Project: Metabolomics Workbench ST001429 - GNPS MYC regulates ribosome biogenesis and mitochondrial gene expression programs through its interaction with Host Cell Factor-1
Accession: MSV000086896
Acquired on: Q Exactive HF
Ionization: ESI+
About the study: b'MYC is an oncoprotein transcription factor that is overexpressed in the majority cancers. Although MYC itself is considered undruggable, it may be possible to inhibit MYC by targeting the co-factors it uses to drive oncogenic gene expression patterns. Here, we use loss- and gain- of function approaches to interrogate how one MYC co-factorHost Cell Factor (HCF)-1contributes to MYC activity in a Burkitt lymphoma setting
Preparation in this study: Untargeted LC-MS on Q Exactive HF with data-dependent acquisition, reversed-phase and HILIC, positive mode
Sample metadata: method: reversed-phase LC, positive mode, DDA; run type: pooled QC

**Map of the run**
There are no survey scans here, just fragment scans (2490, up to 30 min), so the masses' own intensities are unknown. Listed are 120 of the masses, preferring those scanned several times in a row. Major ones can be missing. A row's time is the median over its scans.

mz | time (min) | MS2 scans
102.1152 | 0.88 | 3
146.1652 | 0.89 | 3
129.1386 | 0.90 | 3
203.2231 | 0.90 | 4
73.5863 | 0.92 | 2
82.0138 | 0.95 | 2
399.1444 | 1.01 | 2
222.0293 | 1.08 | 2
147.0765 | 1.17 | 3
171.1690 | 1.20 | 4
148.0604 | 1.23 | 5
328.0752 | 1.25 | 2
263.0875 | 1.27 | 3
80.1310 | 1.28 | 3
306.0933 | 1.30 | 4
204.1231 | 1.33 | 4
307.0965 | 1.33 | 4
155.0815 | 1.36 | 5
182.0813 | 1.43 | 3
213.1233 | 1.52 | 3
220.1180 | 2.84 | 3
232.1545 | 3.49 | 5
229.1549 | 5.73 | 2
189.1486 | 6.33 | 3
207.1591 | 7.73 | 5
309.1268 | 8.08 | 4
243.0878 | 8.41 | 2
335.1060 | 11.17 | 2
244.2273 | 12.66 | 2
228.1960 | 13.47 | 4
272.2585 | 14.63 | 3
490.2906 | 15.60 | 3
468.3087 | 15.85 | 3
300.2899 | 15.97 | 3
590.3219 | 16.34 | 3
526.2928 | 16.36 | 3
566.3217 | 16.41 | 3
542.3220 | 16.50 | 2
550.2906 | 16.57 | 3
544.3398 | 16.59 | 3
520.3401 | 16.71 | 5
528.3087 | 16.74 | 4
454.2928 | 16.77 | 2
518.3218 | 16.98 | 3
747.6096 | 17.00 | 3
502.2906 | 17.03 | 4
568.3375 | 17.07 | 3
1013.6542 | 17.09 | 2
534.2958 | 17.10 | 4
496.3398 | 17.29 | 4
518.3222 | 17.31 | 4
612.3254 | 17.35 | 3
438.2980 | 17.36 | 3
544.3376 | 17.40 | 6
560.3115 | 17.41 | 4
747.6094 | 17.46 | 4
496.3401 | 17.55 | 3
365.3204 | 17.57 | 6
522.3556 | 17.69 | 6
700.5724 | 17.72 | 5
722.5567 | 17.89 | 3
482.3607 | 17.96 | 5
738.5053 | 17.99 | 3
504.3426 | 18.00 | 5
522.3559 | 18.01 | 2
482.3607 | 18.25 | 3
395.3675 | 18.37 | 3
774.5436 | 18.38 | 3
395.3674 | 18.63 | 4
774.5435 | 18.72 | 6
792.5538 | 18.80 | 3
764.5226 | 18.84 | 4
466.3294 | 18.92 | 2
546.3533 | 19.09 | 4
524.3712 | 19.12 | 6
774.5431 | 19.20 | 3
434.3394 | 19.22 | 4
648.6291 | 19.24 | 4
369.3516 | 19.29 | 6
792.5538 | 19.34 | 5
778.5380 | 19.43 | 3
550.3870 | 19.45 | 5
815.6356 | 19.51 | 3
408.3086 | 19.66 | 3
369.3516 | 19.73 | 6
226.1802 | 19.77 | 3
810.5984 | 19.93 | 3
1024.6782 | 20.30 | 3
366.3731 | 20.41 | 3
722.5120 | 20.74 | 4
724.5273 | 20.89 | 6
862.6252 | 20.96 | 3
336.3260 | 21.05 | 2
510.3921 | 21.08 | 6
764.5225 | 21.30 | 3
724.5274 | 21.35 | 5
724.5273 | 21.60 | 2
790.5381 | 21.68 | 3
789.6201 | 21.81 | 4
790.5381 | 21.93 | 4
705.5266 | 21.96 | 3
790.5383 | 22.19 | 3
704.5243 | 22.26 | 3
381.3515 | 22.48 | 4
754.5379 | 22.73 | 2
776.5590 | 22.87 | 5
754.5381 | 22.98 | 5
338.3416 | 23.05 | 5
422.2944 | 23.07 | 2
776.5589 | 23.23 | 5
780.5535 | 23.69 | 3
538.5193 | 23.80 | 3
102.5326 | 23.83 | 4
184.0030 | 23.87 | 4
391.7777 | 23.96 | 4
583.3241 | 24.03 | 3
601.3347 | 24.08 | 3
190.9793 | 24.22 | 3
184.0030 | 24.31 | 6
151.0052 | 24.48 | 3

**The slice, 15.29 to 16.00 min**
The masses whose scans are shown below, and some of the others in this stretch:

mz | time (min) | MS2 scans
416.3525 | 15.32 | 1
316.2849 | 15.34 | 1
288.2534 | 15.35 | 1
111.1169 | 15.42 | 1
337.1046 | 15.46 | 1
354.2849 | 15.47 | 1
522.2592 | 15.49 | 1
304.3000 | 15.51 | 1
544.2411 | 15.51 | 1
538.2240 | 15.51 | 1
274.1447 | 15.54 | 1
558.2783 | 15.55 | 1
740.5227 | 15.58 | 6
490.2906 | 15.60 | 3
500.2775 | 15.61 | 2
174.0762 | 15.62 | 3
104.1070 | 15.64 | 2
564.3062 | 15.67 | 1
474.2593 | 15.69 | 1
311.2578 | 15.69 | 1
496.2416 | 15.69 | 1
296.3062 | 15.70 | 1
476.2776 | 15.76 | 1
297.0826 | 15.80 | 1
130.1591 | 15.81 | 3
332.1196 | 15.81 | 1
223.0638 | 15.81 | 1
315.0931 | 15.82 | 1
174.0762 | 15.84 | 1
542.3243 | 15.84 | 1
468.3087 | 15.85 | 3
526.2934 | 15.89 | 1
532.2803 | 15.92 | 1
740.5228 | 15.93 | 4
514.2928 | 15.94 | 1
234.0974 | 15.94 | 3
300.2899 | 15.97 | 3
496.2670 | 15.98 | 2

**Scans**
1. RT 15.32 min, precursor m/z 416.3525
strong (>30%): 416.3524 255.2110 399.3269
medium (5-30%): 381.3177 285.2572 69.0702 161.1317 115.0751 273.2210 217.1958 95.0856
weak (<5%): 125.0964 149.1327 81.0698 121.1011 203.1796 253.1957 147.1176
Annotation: The ion is C27H46NO2+. Confidence 1.00.
Peaks:
416.3524 C27H46NO2+ precursor
399.3269 C27H43O2+ loss of NH3
285.2572 C21H33+
273.2210 C19H29O+
255.2110 C19H27+
217.1958 C16H25+
203.1796 C15H23+
161.1317 C12H17+
149.1327 C11H17+
147.1176 C11H15+
125.0964 C8H13O+
121.1011 C9H13+
115.0751 C6H11O2+
95.0856 C7H11+
81.0698 C6H9+
69.0702 C5H9+

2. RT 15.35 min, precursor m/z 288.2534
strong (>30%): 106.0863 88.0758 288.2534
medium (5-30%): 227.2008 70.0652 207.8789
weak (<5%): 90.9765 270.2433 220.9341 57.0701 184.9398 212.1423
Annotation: Lauryl diethanolamide, C16H33NO3, [M+H]+, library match (level 2). SMILES CCCCCCCCCCCC(=O)N(CCO)CCO The spectrum does not place double bonds or branches. Belongs to Fatty Acyls.
Peaks:
288.2534 C16H34NO3+ precursor
270.2433 C16H32NO2+ loss of H2O
227.2008 C14H27O2+ loss of C2H7NO
106.0863 C4H12NO2+
88.0758 C4H10NO+
70.0652 C4H8N+

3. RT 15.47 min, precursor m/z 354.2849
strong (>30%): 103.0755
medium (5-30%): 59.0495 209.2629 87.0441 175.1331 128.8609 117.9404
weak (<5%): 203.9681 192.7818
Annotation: C17H40NO6+; most likely C17H36O6 as [M+NH4]+. No structure assigned. Confidence 0.91. Likely class: Organooxygen compounds.
Peaks:
175.1331 C9H19O3+
103.0755 C5H11O2+
87.0441 C4H7O2+
59.0495 C3H7O+
Structure candidates for C17H36O6 [M+NH4]+, most likely first:
CCCCOCCOCCOCOCCOCCOCCCC: 0.42
something else: 0.58

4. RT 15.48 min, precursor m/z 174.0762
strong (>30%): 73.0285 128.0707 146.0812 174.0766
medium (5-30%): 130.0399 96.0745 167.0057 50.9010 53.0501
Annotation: The ion is C7H12NO4+. Confidence 0.98.
Peaks:
174.0766 C7H12NO4+ precursor
146.0812 C6H12NO3+ loss of CO
128.0707 C6H10NO2+ loss of CH2O2
73.0285 C3H5O2+

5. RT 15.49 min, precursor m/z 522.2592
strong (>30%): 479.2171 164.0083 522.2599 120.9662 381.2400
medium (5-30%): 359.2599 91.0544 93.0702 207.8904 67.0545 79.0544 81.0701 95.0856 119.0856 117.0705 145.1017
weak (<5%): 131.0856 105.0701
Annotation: Probably LPE 20:5, C25H42NO7P, as [M+Na]+. Confidence 0.79.
Peaks:
522.2599 C25H42NNaO7P+ precursor
479.2171 C23H37NaO7P+ loss of C2H5N
381.2400 C23H34NaO3+
164.0083 C2H8NNaO4P+
145.1017 C11H13+
131.0856 C10H11+
119.0856 C9H11+
117.0705 C9H9+
105.0701 C8H9+
95.0856 C7H11+
93.0702 C7H9+
91.0544 C7H7+
81.0701 C6H9+
79.0544 C6H7+
67.0545 C5H7+

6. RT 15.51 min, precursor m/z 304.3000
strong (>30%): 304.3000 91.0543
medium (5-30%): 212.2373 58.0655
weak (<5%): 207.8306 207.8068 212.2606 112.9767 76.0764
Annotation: The ion is C21H38N+. Confidence 1.00. Likely class: Benzene and substituted derivatives.
Peaks:
304.3000 C21H38N+ precursor
212.2373 C14H30N+ loss of C7H8
91.0543 C7H7+
58.0655 C3H8N+

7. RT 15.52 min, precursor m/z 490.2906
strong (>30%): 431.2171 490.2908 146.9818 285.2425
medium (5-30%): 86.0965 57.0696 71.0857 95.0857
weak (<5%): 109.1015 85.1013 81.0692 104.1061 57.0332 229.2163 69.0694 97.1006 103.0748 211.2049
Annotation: Tentatively the lipid LPC 14:0 (C22H46NO7P, [M+Na]+). Confidence 0.67.
Peaks:
490.2908 C22H46NNaO7P+ precursor
431.2171 C19H37NaO7P+ loss of C3H9N
285.2425 C17H33O3+
146.9818 C2H5NaO4P+
109.1015 C8H13+
95.0857 C7H11+
86.0965 C5H12N+
85.1013 C6H13+
71.0857 C5H11+
57.0696 C4H9+

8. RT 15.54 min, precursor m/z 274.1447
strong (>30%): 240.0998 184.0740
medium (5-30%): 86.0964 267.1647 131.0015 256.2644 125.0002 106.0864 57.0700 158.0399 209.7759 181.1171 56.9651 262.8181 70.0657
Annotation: Low-mass fragments fit 106.0864 C4H12NO2+, 86.0964 C5H12N+, 70.0657 C4H8N+, 57.0700 C4H9+. Formula: undetermined. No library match.

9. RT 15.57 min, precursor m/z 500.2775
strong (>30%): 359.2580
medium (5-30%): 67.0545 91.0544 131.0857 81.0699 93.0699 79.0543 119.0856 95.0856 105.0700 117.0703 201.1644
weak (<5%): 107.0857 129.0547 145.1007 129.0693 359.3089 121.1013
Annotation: Level 3: LPE 20:5 | C25H42NO7P | [M+H]+.
Peaks:
359.2580 C23H35O3+
201.1644 C15H21+
145.1007 C11H13+
131.0857 C10H11+
129.0693 C10H9+
129.0547 C6H9O3+
119.0856 C9H11+
117.0703 C9H9+
107.0857 C8H11+
105.0700 C8H9+
95.0856 C7H11+
93.0699 C7H9+
91.0544 C7H7+
81.0699 C6H9+
79.0543 C6H7+
67.0545 C5H7+

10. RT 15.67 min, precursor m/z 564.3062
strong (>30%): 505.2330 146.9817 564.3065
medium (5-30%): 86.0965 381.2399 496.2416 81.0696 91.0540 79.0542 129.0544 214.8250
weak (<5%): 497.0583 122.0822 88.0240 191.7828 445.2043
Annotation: Probably LPC 20:5, C28H48NO7P, as [M+Na]+. This scan alone may not settle the call. Confidence 0.76.
Peaks:
564.3065 C28H48NNaO7P+ precursor
505.2330 C25H39NaO7P+ loss of C3H9N
146.9817 C2H5NaO4P+
129.0544 C6H9O3+
122.0822 C4H12NO3+
91.0540 C7H7+
86.0965 C5H12N+
81.0696 C6H9+
79.0542 C6H7+

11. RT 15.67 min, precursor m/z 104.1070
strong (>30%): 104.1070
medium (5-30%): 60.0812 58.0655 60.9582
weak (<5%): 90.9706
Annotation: The ion is C5H14NO+. Confidence 1.00. Likely class: Organonitrogen compounds.
Peaks:
104.1070 C5H14NO+ precursor
60.0812 C3H10N+ loss of C2H4O
58.0655 C3H8N+ loss of C2H6O

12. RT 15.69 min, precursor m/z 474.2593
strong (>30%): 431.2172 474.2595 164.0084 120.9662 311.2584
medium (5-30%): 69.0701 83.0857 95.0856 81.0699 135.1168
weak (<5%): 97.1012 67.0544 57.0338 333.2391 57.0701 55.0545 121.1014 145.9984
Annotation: C21H42NNaO7P+; most likely C21H42NO7P as [M+Na]+. No structure assigned. Confidence 0.98. Likely class: Glycerophospholipids.
Peaks:
474.2595 C21H42NNaO7P+ precursor
431.2172 C19H37NaO7P+ loss of C2H5N
311.2584 C19H35O3+
164.0084 C2H8NNaO4P+
135.1168 C10H15+
97.1012 C7H13+
95.0856 C7H11+
83.0857 C6H11+
81.0699 C6H9+
69.0701 C5H9+
67.0544 C5H7+

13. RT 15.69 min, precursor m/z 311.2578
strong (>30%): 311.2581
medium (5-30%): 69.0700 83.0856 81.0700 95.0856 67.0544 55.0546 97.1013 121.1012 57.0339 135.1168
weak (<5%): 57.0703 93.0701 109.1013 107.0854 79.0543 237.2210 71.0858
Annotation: The ion is C19H35O3+. Confidence 1.00. Likely class: Glycerolipids.
Peaks:
311.2581 C19H35O3+ precursor
237.2210 C16H29O+ loss of C3H6O2
135.1168 C10H15+
121.1012 C9H13+
109.1013 C8H13+
107.0854 C8H11+
97.1013 C7H13+
95.0856 C7H11+
93.0701 C7H9+
83.0856 C6H11+
81.0700 C6H9+
79.0543 C6H7+
71.0858 C5H11+
69.0700 C5H9+
67.0544 C5H7+
57.0703 C4H9+
57.0339 C3H5O+
55.0546 C4H7+

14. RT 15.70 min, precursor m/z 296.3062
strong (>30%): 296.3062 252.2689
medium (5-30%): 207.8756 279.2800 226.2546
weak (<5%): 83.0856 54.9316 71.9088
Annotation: C18H38N3+; most likely C18H37N3 as [M+H]+. No structure assigned. Confidence 0.88.
Peaks:
296.3062 C18H38N3+ precursor
279.2800 C18H35N2+ loss of NH3
252.2689 C17H34N+ loss of CH4N2
83.0856 C6H11+

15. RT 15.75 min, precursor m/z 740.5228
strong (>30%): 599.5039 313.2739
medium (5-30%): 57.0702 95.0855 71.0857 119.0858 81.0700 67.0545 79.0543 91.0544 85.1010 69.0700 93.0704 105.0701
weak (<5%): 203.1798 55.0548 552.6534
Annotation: [M+H]+ of PE 36:4, C41H74NO8P (rule-based lipid annotation).
Peaks:
599.5039 C39H67O4+
313.2739 C19H37O3+
203.1798 C15H23+
119.0858 C9H11+
105.0701 C8H9+
95.0855 C7H11+
93.0704 C7H9+
91.0544 C7H7+
85.1010 C6H13+
81.0700 C6H9+
79.0543 C6H7+
71.0857 C5H11+
69.0700 C5H9+
67.0545 C5H7+
57.0702 C4H9+
55.0548 C4H7+

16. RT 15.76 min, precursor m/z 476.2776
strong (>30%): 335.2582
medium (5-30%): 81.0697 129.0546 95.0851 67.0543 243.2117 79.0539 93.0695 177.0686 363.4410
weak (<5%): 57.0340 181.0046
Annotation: Fragments are those of a lysophosphatidylethanolamine. Mass fits LPE 18:3, C23H42NO7P, as [M+H]+.
Peaks:
335.2582 C21H35O3+
243.2117 C18H27+
181.0046 C8H6O3P+
129.0546 C6H9O3+
95.0851 C7H11+
93.0695 C7H9+
81.0697 C6H9+
79.0539 C6H7+
67.0543 C5H7+
57.0340 C3H5O+

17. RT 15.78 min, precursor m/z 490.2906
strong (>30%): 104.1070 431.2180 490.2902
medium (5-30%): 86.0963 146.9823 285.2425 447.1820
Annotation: [M+Na]+ of LPC 14:0, C22H46NO7P; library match, given at the level the spectrum supports. Class: lysophosphatidylcholine.
Peaks:
490.2902 C22H46NNaO7P+ precursor
431.2180 C19H37NaO7P+ loss of C3H9N
285.2425 C17H33O3+
146.9823 C2H5NaO4P+
104.1070 C5H14NO+
86.0963 C5H12N+

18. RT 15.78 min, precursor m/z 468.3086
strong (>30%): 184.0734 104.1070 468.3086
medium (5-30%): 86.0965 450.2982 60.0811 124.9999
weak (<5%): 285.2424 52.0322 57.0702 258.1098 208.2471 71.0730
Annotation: Level 3: LPC 14:0 | C22H46NO7P | [M+H]+.
Peaks:
468.3086 C22H47NO7P+ precursor
450.2982 C22H45NO6P+ loss of H2O
184.0734 C5H15NO4P+
124.9999 C2H6O4P+
104.1070 C5H14NO+
86.0965 C5H12N+
60.0811 C3H10N+

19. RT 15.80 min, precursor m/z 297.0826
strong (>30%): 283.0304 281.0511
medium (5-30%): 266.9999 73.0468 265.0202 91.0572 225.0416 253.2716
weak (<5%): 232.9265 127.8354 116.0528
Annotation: Probably not a sample metabolite as such: iron adduct ion, FeC10H25O4S+. Confidence 0.68.

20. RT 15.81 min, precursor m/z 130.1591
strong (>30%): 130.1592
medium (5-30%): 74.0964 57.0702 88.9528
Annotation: The ion is C8H20N+. Confidence 1.00. Likely class: Organonitrogen compounds.
Peaks:
130.1592 C8H20N+ precursor
74.0964 C4H12N+ loss of C4H8
57.0702 C4H9+ loss of C4H11N

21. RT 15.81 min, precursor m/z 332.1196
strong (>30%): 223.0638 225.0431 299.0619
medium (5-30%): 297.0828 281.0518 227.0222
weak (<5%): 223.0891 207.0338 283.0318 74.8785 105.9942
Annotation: Reads as siloxane background ion. Confidence 0.95.

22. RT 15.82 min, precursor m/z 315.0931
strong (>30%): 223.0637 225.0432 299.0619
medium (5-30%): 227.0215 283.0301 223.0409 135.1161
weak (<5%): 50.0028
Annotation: Reads as siloxane background ion. Confidence 0.95.

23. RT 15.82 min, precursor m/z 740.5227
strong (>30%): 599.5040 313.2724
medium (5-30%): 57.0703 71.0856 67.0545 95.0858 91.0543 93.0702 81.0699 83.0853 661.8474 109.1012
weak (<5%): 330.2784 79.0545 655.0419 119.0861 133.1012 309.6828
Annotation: Lipid: PE 36:4 (C41H74NO8P, [M+H]+).
Peaks:
599.5040 C39H67O4+
330.2784 C22H36NO+
133.1012 C10H13+
119.0861 C9H11+
109.1012 C8H13+
95.0858 C7H11+
93.0702 C7H9+
91.0543 C7H7+
83.0853 C6H11+
81.0699 C6H9+
79.0545 C6H7+
71.0856 C5H11+
67.0545 C5H7+
57.0703 C4H9+

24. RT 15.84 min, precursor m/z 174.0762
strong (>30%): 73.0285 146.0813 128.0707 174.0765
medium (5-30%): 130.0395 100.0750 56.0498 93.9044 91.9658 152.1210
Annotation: The ion is C7H12NO4+. Confidence 0.98.
Peaks:
174.0765 C7H12NO4+ precursor
146.0813 C6H12NO3+ loss of CO
128.0707 C6H10NO2+ loss of CH2O2
100.0750 C5H10NO+ loss of C2H2O3
73.0285 C3H5O2+
56.0498 C3H6N+

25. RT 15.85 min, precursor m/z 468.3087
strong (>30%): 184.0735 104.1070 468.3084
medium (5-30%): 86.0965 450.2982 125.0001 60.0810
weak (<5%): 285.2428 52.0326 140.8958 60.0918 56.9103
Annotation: Level 3: LPC 14:0 | C22H46NO7P | [M+H]+.
Peaks:
468.3084 C22H47NO7P+ precursor
450.2982 C22H45NO6P+ loss of H2O
285.2428 C17H33O3+
184.0735 C5H15NO4P+
125.0001 C2H6O4P+
104.1070 C5H14NO+
86.0965 C5H12N+
60.0810 C3H10N+

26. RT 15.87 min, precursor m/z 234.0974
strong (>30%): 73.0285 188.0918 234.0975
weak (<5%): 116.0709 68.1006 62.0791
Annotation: The ion is C9H16NO6+. Confidence 0.99. Likely class: Carboxylic acids and derivatives.
Peaks:
234.0975 C9H16NO6+ precursor
188.0918 C8H14NO4+ loss of CH2O2
116.0709 C5H10NO2+
73.0285 C3H5O2+
Structure candidates for C9H15NO6 [M+H]+, most likely first:
2-[bis(2-formyloxyethyl)amino]ethyl formate, O=COCCN(CCOC=O)CCOC=O: 0.42
3-[bis(2-formyloxyethyl)amino]propanoic acid, O=COCCN(CCOC=O)CCC(=O)O: 0.05
3-[bis(2-carboxyethyl)amino]propanoic acid, O=C(O)CCN(CCC(=O)O)CCC(=O)O: 0.04
something else: 0.49

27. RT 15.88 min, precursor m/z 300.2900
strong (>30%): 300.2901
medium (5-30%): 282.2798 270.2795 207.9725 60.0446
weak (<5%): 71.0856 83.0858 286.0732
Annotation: C18H38NO2+; most likely C18H37NO2 as [M+H]+. No structure assigned. Confidence 0.98.
Peaks:
300.2901 C18H38NO2+ precursor
282.2798 C18H36NO+ loss of H2O
270.2795 C17H36NO+ loss of CH2O
83.0858 C6H11+
71.0856 C5H11+
60.0446 C2H6NO+

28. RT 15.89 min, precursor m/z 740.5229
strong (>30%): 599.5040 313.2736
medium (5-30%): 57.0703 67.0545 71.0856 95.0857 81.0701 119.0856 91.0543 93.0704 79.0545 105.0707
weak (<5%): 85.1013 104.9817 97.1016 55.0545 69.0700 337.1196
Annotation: Fragments are those of a phosphatidylethanolamine. Mass fits PE 36:4, C41H74NO8P, as [M+H]+.
Peaks:
599.5040 C39H67O4+
313.2736 C19H37O3+
119.0856 C9H11+
105.0707 C8H9+
104.9817 C2HO5+
97.1016 C7H13+
95.0857 C7H11+
93.0704 C7H9+
91.0543 C7H7+
85.1013 C6H13+
81.0701 C6H9+
79.0545 C6H7+
71.0856 C5H11+
67.0545 C5H7+
57.0703 C4H9+

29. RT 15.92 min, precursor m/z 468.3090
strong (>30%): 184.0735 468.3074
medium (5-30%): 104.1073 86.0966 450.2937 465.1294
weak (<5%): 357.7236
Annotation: [M+H]+ of LPC 14:0, C22H46NO7P (rule-based lipid annotation).
Peaks:
468.3074 C22H47NO7P+ precursor
184.0735 C5H15NO4P+
104.1073 C5H14NO+
86.0966 C5H12N+

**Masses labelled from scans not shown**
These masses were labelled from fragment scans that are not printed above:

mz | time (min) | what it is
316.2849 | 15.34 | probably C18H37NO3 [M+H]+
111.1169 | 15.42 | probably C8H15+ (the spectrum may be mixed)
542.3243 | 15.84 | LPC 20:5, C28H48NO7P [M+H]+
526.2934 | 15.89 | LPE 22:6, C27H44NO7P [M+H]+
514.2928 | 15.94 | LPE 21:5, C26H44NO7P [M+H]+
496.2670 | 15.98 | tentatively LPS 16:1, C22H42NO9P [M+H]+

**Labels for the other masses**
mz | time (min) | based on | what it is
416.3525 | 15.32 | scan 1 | C27H46NO2+
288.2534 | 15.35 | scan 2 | putatively Lauryl diethanolamide or an isomer, C16H33NO3 [M+H]+, usually a lab contaminant
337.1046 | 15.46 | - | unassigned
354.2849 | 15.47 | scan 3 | probably C17H36O6 [M+NH4]+
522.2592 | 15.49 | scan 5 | likely LPE 20:5, C25H42NO7P [M+Na]+
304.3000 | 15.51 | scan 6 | C21H38N+
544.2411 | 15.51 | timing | probably [M+2Na-H]+ of the molecule that gives 522.2592 (likely LPE 20:5)
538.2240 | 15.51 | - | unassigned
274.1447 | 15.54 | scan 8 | unassigned
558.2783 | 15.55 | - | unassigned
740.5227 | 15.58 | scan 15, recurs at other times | PE 36:4, C41H74NO8P [M+H]+ (perhaps background, or a peak's tail)
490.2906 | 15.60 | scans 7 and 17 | putatively LPC 14:0, C22H46NO7P [M+Na]+
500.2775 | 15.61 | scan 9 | LPE 20:5, C25H42NO7P [M+H]+
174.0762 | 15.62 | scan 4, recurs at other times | C7H12NO4+ (perhaps background, or a peak's tail)
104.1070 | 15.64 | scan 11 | C5H14NO+
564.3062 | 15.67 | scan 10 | likely LPC 20:5, C28H48NO7P [M+Na]+
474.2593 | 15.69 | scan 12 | probably C21H42NO7P [M+Na]+
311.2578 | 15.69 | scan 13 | C19H35O3+
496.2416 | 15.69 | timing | probably [M+2Na-H]+ of the molecule that gives 474.2593 (C21H42NO7P)
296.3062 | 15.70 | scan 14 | probably C18H37N3 [M+H]+
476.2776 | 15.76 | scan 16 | LPE 18:3, C23H42NO7P [M+H]+
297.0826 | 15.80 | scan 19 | probably an iron adduct ion
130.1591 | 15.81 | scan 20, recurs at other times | C8H20N+ (perhaps background, or a peak's tail)
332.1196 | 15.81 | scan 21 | probably a siloxane background ion
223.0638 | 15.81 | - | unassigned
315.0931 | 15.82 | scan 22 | probably a siloxane background ion
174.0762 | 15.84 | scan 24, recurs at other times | C7H12NO4+ (perhaps background, or a peak's tail)
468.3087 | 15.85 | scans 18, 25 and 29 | LPC 14:0, C22H46NO7P [M+H]+
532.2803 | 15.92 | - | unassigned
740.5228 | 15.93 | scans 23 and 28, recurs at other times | PE 36:4, C41H74NO8P [M+H]+ (perhaps background, or a peak's tail)
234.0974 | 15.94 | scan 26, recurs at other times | C9H16NO6+ (perhaps background, or a peak's tail)
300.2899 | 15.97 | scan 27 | probably C18H37NO2 [M+H]+

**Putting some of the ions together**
- At 15.49 min, 2 masses probably come from one molecule, likely LPE 20:5 (C25H42NO7P): 522.2592 [M+Na]+ and 544.2411 [M+2Na-H]+.
- At 15.69 min, 2 masses probably come from one molecule, C21H42NO7P: 474.2593 [M+Na]+ and 496.2416 [M+2Na-H]+.